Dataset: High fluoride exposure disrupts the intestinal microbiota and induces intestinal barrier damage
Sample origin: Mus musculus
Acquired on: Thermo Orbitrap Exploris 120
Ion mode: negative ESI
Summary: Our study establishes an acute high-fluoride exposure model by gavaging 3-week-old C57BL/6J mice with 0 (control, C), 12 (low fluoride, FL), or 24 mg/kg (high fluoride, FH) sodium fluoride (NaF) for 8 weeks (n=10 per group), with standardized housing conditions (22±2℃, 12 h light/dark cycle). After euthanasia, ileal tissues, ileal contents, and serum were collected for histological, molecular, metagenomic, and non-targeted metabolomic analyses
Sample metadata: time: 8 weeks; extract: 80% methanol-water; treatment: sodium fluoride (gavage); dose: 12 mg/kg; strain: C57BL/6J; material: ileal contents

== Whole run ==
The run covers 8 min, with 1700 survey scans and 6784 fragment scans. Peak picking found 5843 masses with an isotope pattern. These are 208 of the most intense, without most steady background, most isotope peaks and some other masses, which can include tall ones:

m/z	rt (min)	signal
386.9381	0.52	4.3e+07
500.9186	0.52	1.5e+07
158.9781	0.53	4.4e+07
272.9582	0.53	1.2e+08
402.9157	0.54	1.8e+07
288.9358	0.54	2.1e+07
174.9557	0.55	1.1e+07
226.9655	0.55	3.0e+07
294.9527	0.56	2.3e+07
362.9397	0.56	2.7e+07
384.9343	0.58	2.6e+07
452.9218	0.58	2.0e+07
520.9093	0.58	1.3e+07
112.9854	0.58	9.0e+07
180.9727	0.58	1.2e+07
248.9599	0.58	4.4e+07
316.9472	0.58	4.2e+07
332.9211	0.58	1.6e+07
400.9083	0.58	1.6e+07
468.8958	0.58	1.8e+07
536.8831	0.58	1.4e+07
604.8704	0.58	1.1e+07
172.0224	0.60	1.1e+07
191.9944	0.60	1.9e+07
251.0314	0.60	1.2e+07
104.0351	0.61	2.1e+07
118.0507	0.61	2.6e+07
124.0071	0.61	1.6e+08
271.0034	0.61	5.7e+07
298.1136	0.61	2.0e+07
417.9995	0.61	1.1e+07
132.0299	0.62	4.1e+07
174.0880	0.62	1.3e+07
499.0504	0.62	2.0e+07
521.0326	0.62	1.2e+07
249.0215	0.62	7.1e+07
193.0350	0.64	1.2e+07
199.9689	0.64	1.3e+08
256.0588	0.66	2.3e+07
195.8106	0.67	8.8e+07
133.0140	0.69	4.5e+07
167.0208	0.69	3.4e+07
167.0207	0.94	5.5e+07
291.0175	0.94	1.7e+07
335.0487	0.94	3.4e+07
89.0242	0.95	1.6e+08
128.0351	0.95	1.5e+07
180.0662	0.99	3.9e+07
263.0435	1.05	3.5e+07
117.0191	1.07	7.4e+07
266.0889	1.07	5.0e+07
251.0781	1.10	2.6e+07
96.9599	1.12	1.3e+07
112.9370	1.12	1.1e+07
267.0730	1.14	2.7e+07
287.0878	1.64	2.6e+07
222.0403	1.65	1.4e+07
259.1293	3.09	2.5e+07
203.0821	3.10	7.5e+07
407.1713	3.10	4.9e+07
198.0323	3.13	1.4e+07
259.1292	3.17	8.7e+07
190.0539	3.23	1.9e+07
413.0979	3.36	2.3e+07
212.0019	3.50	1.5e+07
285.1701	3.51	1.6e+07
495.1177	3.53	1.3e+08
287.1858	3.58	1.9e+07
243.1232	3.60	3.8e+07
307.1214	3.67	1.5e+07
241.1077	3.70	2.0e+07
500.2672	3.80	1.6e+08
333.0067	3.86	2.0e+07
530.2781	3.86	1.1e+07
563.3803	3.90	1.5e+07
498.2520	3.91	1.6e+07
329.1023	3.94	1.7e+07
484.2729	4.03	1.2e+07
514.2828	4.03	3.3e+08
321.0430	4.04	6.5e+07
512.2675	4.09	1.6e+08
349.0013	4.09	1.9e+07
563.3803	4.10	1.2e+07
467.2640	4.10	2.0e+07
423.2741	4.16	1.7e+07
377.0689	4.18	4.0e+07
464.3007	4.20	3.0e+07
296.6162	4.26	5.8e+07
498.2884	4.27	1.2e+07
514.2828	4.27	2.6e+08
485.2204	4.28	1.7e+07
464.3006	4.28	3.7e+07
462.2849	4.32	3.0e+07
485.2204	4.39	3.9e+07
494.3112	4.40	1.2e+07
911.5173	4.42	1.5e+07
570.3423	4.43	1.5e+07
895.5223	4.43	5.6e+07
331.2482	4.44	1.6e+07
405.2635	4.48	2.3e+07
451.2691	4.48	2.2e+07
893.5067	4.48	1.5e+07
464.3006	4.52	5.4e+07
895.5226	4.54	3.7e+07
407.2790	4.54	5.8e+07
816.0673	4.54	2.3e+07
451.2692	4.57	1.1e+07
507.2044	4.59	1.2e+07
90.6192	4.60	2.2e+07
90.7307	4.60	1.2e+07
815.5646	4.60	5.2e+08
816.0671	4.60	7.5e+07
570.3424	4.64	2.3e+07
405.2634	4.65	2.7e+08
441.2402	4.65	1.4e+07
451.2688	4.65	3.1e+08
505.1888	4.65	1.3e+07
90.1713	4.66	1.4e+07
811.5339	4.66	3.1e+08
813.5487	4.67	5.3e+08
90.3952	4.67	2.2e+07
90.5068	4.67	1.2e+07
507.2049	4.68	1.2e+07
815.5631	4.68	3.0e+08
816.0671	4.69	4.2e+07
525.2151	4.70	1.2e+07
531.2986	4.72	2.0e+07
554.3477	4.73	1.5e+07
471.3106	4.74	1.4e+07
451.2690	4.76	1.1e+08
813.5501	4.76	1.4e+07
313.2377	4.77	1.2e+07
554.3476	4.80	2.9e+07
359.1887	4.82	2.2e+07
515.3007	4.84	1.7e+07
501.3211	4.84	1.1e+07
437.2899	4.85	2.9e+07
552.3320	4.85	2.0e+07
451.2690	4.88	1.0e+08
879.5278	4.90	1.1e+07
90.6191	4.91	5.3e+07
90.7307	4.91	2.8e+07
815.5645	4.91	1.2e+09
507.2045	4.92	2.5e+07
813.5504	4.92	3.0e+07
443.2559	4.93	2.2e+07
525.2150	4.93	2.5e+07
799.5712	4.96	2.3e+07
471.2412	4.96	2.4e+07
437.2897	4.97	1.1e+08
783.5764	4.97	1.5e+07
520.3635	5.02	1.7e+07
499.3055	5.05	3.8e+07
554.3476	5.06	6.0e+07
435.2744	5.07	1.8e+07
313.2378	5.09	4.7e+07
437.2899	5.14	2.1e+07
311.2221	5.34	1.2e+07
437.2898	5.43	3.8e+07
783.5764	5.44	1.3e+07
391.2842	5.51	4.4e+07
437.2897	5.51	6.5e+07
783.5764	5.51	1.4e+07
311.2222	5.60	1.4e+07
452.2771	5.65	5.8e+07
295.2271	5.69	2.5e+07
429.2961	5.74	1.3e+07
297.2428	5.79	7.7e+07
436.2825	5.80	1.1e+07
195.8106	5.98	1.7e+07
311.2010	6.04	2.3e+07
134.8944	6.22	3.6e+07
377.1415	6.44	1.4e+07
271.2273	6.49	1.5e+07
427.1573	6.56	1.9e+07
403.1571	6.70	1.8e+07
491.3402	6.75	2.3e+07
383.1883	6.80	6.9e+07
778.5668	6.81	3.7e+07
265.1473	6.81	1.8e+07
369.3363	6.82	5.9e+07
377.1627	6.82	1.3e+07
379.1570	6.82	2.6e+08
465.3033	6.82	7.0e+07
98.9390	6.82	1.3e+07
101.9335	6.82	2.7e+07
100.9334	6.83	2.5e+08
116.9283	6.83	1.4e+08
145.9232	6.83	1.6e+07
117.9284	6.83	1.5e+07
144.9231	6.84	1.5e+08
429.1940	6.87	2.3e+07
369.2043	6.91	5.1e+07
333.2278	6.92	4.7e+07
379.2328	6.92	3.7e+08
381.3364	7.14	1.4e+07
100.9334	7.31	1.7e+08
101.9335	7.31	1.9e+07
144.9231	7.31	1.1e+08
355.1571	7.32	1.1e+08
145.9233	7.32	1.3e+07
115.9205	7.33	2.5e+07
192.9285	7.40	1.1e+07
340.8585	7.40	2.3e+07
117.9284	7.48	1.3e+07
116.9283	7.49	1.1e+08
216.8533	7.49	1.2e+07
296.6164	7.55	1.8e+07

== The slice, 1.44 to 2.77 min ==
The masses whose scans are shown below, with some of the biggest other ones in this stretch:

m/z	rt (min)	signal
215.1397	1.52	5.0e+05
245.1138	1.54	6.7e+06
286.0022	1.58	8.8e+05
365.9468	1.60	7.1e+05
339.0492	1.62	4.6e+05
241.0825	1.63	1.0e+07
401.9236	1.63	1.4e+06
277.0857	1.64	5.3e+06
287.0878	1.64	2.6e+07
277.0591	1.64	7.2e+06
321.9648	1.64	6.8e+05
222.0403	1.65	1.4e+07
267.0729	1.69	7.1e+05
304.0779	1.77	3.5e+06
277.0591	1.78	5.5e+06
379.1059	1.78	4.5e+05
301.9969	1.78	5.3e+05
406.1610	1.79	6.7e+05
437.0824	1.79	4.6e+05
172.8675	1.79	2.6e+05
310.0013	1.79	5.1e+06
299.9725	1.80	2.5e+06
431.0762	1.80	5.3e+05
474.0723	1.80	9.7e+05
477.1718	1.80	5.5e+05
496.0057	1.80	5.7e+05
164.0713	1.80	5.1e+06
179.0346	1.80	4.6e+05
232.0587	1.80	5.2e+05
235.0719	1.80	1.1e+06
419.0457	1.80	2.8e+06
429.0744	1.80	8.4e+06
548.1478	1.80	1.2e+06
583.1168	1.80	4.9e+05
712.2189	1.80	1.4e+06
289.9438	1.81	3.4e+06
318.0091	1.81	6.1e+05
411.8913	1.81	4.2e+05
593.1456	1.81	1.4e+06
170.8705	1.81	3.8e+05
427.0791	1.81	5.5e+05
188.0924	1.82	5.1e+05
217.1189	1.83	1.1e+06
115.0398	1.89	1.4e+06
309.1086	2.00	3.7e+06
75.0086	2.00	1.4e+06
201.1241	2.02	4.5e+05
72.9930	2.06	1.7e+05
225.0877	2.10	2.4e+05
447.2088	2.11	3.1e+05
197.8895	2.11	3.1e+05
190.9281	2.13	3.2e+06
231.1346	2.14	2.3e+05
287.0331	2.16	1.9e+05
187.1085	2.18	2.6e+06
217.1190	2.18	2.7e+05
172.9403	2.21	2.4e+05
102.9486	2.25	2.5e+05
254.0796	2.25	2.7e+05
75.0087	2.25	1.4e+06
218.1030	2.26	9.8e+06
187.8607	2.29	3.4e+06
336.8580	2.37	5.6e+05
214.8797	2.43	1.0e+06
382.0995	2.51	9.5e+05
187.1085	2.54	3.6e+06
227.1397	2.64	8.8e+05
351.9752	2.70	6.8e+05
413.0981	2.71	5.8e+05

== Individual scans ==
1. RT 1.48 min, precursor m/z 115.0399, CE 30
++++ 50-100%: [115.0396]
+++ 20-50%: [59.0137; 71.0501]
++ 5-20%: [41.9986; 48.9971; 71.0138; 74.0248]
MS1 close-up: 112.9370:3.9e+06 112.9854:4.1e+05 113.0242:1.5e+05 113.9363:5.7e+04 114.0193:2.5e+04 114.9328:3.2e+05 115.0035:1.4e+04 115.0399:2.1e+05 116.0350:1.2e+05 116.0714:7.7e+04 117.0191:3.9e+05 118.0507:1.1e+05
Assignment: Likely formula C5H8O3 ([M-H]-, ion C5H7O3-). (p = 0.96).
Peaks:
- 115.0396 C5H7O3- precursor
- 71.0501 C4H7O- loss of CO2
- 71.0138 C3H3O2- loss of C2H4O
- 59.0137 C2H3O2- loss of C3H4O
Structure candidates for C5H8O3 [M-H]-, most likely first:
- 5-oxopentanoate, O=CCCCC(=O)O: 0.34
- other: 0.66

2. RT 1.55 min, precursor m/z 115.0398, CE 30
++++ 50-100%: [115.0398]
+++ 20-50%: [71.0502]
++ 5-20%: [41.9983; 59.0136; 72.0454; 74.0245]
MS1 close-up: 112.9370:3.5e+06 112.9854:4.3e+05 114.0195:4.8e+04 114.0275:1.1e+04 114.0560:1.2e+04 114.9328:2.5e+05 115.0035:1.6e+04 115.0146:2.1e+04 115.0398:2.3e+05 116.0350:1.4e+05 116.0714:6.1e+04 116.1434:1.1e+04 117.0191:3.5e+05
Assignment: Likely formula C5H8O3 ([M-H]-, ion C5H7O3-). (p = 0.98). Class: Fatty Acyls.
Peaks:
- 115.0398 C5H7O3- precursor
- 71.0502 C4H7O- loss of CO2
- 59.0136 C2H3O2- loss of C3H4O
Structure candidates for C5H8O3 [M-H]-, most likely first:
- 5-oxopentanoate, O=CCCCC(=O)O: 0.56
- Levulinic acid, CC(=O)CCC(=O)O: 0.04
- other: 0.40

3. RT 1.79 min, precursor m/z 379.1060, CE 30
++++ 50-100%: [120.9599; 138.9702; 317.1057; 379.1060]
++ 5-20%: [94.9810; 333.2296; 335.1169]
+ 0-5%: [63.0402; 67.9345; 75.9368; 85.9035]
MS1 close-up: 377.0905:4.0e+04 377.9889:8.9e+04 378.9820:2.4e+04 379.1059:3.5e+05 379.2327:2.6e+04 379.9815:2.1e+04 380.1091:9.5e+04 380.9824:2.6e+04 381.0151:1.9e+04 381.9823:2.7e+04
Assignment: Candidate ion formulas, none certain: C15H23O9S- 0.87. If right, neutral C15H24O9S, [M-H]-. Under C15H23O9S-: assigned product ions: 335.1169 C14H23O7S-, 317.1057 C14H21O6S-, 138.9702 C2H3O5S-, 120.9599 C2HO4S-, 94.9810 CH3O3S-. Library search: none.

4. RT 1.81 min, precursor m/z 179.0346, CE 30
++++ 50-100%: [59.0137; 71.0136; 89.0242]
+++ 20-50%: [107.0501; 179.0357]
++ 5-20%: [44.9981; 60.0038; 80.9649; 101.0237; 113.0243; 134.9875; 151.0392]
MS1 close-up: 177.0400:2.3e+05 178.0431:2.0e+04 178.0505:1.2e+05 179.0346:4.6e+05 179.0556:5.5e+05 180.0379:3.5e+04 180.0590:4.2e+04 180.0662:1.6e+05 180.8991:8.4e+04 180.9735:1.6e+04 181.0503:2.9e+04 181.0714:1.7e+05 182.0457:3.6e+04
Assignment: The ion is C9H7O4-. (p = 1.00).
Peaks:
- 179.0357 C9H7O4- precursor
- 151.0392 C8H7O3- loss of CO
- 113.0243 C5H5O3- loss of C4H2O
- 107.0501 C7H7O- loss of C2O3
- 71.0136 C3H3O2- loss of C6H4O2
- 59.0137 C2H3O2- loss of C7H4O2
- 44.9981 CHO2- loss of C8H6O2

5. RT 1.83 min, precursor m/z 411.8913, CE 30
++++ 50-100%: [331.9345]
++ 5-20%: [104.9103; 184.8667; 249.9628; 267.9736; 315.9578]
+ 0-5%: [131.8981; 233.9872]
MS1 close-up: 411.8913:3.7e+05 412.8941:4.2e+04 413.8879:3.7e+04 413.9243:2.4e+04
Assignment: Likely inorganic or metal-containing ion. (p = 0.80)

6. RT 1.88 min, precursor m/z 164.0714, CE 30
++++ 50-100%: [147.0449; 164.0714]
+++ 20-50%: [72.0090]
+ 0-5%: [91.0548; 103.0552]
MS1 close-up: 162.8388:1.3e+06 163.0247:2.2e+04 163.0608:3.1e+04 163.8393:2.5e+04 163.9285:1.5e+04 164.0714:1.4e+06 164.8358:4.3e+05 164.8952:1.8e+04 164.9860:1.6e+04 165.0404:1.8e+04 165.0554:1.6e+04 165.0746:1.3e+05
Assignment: C9H11NO2, seen as [M-H]-; assigned to Phenylalanine, NC(Cc1ccccc1)C(=O)O. (p = 0.97). Class: Carboxylic acids and derivatives.
Peaks:
- 164.0714 C9H10NO2- precursor
- 147.0449 C9H7O2- loss of NH3
- 103.0552 C8H7- loss of CH3NO2
- 72.0090 C2H2NO2- loss of C7H8
Structure candidates for C9H11NO2 [M-H]-, most likely first:
- Phenylalanine, NC(Cc1ccccc1)C(=O)O: 0.97
- other: 0.03

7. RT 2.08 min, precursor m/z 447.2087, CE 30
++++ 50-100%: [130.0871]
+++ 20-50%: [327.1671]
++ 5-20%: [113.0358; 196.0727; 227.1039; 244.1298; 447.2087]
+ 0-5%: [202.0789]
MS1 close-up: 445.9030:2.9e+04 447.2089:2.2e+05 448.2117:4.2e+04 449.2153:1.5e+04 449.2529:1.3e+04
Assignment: Likely formula C18H32N4O9 ([M-H]-, ion C18H31N4O9-). (p = 0.99).
Peaks:
- 447.2087 C18H31N4O9- precursor
- 327.1671 C14H23N4O5- loss of C4H8O4
- 244.1298 C10H18N3O4-
- 227.1039 C10H15N2O4-
- 196.0727 C8H10N3O3-
- 130.0871 C6H12NO2-
- 113.0358 C4H5N2O2-
Structure candidates for C18H32N4O9 [M-H]-, most likely first:
- CC(=O)NC1C(NC(=O)CC(N)C(=O)NC(CC(C)C)C(=O)O)OC(CO)C(O)C1O (in silico): 0.09
- CCC(C)C(NC(=O)C(N)CC(=O)NC1OC(CO)C(O)C(O)C1NC(C)=O)C(=O)O (in silico): 0.04
- other: 0.87

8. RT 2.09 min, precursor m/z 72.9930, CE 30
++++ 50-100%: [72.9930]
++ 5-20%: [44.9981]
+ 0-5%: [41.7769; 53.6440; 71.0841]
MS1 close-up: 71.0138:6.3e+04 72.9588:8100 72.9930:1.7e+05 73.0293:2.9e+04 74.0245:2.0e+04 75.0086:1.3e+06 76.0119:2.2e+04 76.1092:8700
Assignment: [M-H]- of C2H2O3; best candidate, uncertain: glyoxylate, O=CC(=O)O. (p = 0.56).
Peaks:
- 72.9930 C2HO3- precursor
- 44.9981 CHO2- loss of CO
Structure candidates for C2H2O3 [M-H]-, most likely first:
- glyoxylate, O=CC(=O)O: 0.56
- 2,4-dioxabicyclo[1.1.0]butan-1-ol, OC12OC1O2: 0.09
- 3-hydroxyoxiran-2-one, O=C1OC1O: 0.05
- dioxet-3-ol, Oc1coo1: 0.05
- other: 0.25

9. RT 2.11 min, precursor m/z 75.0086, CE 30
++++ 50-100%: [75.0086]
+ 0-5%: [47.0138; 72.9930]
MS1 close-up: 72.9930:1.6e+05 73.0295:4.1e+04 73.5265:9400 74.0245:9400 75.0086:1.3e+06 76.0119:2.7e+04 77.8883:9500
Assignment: The ion is C2H3O3-. Possibly formed in the source.

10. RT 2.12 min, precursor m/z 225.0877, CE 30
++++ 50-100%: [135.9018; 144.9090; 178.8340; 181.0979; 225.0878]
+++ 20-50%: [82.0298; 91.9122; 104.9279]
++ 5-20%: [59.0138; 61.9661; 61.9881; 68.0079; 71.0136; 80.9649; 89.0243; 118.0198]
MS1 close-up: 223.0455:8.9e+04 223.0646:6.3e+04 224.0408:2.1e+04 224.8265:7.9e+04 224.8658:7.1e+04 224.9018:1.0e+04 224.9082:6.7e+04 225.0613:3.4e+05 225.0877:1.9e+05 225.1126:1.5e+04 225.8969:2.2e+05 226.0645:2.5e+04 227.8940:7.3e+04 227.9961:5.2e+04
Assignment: Likely formula C10H14N2O4 ([M-H]-, ion C10H13N2O4-). Much of the strong signal is not assigned to this ion. The spectrum may be mixed.

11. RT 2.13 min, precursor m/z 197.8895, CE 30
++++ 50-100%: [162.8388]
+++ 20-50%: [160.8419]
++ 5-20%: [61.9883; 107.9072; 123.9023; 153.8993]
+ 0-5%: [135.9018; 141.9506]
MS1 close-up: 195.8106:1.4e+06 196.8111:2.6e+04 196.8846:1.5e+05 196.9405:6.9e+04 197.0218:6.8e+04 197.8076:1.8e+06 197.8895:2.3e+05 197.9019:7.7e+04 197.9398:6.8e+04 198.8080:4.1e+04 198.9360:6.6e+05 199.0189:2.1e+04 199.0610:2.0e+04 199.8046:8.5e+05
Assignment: Likely inorganic or metal-containing ion. (p = 0.80) The spectrum may be mixed.

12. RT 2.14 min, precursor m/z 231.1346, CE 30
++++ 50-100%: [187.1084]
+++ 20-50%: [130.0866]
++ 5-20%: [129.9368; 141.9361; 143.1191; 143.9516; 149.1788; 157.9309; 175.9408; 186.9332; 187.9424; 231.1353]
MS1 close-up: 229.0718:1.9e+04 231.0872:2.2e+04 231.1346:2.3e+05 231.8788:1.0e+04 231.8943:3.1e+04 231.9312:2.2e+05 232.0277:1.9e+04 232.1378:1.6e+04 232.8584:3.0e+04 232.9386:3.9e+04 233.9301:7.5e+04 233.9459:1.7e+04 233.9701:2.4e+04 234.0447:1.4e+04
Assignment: Likely formula C10H20N2O4 ([M-H]-, ion C10H19N2O4-). (p = 1.00). Class: Carboxylic acids and derivatives.
Peaks:
- 231.1353 C10H19N2O4- precursor
- 187.1084 C8H15N2O3- loss of C2H4O
- 143.1191 C7H15N2O- loss of C3H4O3
- 130.0866 C6H12NO2- loss of C4H7NO2
Structure candidates for C10H20N2O4 [M-H]-, most likely first:
- Threonylleucine, CC(C)CC(NC(=O)C(N)C(C)O)C(=O)O: 0.24
- Thr-Ile, CCC(C)C(NC(=O)C(N)C(C)O)C(=O)O: 0.13
- other: 0.63

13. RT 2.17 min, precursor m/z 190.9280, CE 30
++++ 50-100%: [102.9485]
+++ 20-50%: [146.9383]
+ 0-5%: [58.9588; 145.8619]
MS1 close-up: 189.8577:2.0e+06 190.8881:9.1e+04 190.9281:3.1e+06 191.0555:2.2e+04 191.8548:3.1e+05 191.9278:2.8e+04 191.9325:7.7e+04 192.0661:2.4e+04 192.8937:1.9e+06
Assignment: Likely inorganic or metal-containing ion. (p = 0.80)

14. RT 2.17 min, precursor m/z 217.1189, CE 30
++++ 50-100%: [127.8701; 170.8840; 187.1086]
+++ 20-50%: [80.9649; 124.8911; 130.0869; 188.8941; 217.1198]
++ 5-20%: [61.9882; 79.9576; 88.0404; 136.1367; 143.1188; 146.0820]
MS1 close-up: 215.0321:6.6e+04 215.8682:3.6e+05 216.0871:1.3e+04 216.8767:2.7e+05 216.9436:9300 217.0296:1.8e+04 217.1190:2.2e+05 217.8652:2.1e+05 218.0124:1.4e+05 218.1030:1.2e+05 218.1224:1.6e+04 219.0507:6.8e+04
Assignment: Tentatively Serylleucine, CC(C)CC(NC(=O)C(N)CO)C(=O)O or a related isomer (C9H18N2O4, [M-H]-). Much of the strong signal is not assigned to this ion. The spectrum may be mixed.

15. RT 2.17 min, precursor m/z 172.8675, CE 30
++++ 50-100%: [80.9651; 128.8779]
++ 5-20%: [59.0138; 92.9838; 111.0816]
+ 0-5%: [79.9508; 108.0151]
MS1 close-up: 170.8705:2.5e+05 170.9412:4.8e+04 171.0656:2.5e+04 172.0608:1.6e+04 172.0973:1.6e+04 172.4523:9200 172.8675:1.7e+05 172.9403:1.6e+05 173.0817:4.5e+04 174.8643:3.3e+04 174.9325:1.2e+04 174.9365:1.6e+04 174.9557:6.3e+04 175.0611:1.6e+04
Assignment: Likely inorganic or metal-containing ion. This scan alone may not settle the call. (p = 0.78) The spectrum may be mixed.

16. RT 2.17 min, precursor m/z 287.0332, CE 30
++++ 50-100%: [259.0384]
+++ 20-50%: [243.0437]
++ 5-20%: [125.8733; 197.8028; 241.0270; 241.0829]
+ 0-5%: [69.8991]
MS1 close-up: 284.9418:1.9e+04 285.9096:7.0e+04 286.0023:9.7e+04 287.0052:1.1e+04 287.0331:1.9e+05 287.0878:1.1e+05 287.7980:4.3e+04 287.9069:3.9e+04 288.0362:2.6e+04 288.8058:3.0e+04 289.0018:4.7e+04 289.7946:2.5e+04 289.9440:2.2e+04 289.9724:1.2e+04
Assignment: Losses from the precursor: CO to 259.0384, CO2 to 243.0437. Candidate ion formulas, none certain: C10H11N2O6S- 0.20; C12H8N4O3P- 0.09. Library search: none.

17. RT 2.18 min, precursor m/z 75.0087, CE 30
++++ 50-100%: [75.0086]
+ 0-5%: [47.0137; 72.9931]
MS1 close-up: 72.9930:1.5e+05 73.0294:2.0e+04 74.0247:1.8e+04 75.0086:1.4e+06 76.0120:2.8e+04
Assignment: The ion is C2H3O3-. Possibly formed in the source. (p = 0.95).
Peaks:
- 75.0086 C2H3O3- precursor
- 47.0137 CH3O2- loss of CO

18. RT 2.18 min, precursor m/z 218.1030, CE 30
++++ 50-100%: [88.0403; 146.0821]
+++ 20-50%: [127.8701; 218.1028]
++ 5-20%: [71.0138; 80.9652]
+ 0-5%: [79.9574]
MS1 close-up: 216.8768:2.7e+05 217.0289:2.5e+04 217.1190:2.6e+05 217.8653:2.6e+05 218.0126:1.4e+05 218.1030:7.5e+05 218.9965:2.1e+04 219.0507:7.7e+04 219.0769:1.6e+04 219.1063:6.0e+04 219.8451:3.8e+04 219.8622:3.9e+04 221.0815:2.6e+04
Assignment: Neutral formula C9H17NO5 ([M-H]-); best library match pantothenic acid, SMILES CC(C)(CO)C(O)C(=O)NCCC(=O)O. Stereochemistry is not determined. Compound class: Organic oxygen compounds > Organooxygen compounds.
Peaks:
- 218.1028 C9H16NO5- precursor
- 146.0821 C6H12NO3- (*NC(=O)C(O)C(C)(C)CO)
- 88.0403 C3H6NO2- loss of C6H10O3
- 71.0138 C3H3O2- loss of C6H13NO3

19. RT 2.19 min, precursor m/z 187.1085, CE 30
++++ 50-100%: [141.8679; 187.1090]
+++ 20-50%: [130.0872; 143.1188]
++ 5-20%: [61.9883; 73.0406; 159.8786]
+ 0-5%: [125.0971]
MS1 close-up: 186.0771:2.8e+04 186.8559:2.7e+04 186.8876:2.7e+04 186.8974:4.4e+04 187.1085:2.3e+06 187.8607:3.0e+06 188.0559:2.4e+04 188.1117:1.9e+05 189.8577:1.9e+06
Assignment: The ion is C8H15N2O3-. Possibly formed in the source. The spectrum may be mixed.

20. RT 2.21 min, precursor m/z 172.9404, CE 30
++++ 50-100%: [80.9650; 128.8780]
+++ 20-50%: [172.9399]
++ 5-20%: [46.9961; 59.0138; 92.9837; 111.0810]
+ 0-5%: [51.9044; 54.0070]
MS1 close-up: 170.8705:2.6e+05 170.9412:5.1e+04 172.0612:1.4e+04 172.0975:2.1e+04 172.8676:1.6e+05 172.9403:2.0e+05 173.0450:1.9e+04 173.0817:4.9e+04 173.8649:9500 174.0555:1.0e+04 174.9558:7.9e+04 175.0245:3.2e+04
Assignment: Likely inorganic or metal-containing ion. (p = 0.65) The spectrum may be mixed.

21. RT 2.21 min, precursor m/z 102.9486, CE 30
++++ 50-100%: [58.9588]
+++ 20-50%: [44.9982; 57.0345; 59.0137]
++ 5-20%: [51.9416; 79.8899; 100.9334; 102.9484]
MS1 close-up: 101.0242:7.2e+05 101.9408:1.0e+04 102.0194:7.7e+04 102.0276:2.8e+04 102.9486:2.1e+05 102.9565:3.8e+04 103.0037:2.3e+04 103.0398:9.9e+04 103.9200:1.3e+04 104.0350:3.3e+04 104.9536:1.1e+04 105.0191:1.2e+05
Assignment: Losses from the precursor: CO2 to 58.9588. No formula scored well. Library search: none.

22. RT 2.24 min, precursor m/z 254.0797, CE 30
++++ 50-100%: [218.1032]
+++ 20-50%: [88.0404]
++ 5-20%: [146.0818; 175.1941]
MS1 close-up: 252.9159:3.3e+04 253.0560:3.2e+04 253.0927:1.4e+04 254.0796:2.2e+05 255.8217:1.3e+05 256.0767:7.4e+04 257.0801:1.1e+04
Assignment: Comes out with scan 18, and the two masses fit one molecule, C9H17NO5, as [M-H]- there and [M+Cl]- here. C9H17NO5, seen as [M+Cl]-; assigned to pantothenic acid, CC(C)(CO)C(O)C(=O)NCCC(=O)O. (p = 0.95). Class: Organooxygen compounds.
Peaks:
- 218.1032 C9H16NO5- loss of HCl
- 146.0818 C6H12NO3- (*NC(=O)C(O)C(C)(C)CO)
- 88.0404 C3H6NO2- loss of C6H11ClO3
Structure candidates for C9H17NO5 [M+Cl]-, most likely first:
- pantothenic acid, CC(C)(CO)C(O)C(=O)NCCC(=O)O: 0.95
- other: 0.05

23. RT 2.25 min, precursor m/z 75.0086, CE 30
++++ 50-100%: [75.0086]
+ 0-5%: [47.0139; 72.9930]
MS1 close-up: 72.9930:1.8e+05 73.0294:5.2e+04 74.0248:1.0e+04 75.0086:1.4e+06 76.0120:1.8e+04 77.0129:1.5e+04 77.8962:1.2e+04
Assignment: The ion is C2H3O3-. Possibly formed in the source.

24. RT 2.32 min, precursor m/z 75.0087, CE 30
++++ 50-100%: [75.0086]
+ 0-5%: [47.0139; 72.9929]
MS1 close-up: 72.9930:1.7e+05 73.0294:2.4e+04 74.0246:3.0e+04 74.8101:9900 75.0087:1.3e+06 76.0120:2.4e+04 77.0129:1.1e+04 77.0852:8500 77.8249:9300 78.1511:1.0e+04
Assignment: The ion is C2H3O3-. Possibly formed in the source.

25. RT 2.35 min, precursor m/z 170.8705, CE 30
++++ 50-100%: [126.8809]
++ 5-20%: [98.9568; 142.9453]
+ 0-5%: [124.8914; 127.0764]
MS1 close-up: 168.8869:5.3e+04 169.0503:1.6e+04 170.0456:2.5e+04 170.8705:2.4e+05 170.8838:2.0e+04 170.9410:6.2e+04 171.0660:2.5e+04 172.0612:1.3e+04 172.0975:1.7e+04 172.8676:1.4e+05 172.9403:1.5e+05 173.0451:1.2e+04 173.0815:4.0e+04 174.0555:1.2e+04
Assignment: Likely inorganic or metal-containing ion. (p = 0.80)

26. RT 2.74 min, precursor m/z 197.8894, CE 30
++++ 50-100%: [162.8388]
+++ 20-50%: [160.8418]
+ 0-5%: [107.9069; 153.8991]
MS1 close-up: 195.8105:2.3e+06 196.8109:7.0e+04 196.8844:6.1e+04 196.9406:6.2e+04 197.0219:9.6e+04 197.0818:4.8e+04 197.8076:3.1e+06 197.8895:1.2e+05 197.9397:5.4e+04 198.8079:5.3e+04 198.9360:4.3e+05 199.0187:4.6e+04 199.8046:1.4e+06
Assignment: Likely inorganic or metal-containing ion. (p = 0.80) The spectrum may be mixed.

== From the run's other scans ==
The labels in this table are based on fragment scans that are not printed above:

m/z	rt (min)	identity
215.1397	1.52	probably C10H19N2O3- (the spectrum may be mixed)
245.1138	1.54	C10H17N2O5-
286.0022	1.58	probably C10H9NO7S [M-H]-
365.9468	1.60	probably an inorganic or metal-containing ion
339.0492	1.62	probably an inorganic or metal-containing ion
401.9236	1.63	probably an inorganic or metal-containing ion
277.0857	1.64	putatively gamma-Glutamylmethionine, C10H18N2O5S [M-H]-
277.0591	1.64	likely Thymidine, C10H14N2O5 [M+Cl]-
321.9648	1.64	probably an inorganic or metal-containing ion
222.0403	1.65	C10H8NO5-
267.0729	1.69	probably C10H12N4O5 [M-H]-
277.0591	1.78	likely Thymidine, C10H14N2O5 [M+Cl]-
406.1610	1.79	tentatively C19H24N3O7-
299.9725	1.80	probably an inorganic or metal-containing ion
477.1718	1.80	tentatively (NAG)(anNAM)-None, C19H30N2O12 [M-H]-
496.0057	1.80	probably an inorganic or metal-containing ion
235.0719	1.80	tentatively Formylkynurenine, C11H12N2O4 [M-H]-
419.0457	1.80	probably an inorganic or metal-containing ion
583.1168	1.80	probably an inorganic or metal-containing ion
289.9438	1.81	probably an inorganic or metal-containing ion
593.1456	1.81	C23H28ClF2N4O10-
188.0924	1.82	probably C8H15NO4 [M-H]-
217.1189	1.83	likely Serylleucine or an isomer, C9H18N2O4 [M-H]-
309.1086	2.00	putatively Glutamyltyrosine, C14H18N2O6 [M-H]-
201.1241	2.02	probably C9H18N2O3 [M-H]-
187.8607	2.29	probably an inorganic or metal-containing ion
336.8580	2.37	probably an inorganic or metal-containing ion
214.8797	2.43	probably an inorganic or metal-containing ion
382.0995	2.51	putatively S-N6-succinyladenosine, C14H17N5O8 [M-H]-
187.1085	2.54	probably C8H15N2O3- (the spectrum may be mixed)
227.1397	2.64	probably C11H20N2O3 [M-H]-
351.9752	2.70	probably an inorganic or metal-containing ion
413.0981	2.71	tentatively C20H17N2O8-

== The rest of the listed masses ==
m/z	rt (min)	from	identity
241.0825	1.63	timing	probably [M-H]- of the molecule that gives 277.0591 (likely Thymidine)
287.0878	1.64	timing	probably [M+HCOO]- of the molecule that gives 277.0591 (likely Thymidine)
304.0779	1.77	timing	probably [M+NO3]- of the molecule that gives 277.0591 (likely Thymidine)
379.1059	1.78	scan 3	unlabelled
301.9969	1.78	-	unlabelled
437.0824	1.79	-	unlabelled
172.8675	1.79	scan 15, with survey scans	probably an isotope peak of 170.8705
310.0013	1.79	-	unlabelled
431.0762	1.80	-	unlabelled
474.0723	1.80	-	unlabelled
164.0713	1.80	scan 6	Phenylalanine, C9H11NO2 [M-H]-
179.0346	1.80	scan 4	C9H7O4-
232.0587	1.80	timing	probably [M-H+HCOONa]- of the molecule that gives 164.0713 (Phenylalanine)
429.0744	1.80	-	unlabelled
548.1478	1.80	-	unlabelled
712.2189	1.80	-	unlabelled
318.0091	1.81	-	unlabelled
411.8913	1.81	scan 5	probably an inorganic or metal-containing ion
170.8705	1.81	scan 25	probably an inorganic or metal-containing ion
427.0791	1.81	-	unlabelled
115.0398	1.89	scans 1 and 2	probably C5H8O3 [M-H]-
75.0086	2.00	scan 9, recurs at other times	probably C2H3O3- (perhaps background, or a peak's tail)
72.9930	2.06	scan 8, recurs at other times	tentatively glyoxylate, C2H2O3 [M-H]- (perhaps background, or a peak's tail)
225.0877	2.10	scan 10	probably C10H14N2O4 [M-H]- (the spectrum may be mixed)
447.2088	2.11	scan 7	probably C18H32N4O9 [M-H]-
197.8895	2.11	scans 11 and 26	probably an inorganic or metal-containing ion
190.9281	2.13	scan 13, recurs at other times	probably an inorganic or metal-containing ion (perhaps background, or a peak's tail)
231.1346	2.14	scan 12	probably C10H20N2O4 [M-H]-
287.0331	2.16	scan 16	unlabelled
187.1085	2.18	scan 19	probably C8H15N2O3- (the spectrum may be mixed)
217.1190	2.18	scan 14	tentatively Serylleucine or an isomer, C9H18N2O4 [M-H]- (the spectrum may be mixed)
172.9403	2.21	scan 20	probably an inorganic or metal-containing ion
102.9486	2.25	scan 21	unlabelled
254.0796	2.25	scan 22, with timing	probably [M+Cl]- of the molecule that gives 218.1030 (putatively pantothenic acid)
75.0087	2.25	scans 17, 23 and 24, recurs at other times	probably C2H3O3- (perhaps background, or a peak's tail)
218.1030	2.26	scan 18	putatively pantothenic acid, C9H17NO5 [M-H]-

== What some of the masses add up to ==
- At 1.64 min, 3 masses probably come from one molecule, likely Thymidine (C10H14N2O5): 277.0591 [M+Cl]-, 241.0825 [M-H]- and 287.0878 [M+HCOO]-.
- At 1.78 min, 2 masses probably come from one molecule, likely Thymidine (C10H14N2O5): 277.0591 [M+Cl]- and 304.0779 [M+NO3]-.
- At 1.80 min, 2 masses probably come from one molecule, Phenylalanine (C9H11NO2): 164.0713 [M-H]- and 232.0587 [M-H+HCOONa]-.
- At 2.26 min, 2 masses probably come from one molecule, putatively pantothenic acid (C9H17NO5): 218.1030 [M-H]- and 254.0796 [M+Cl]-.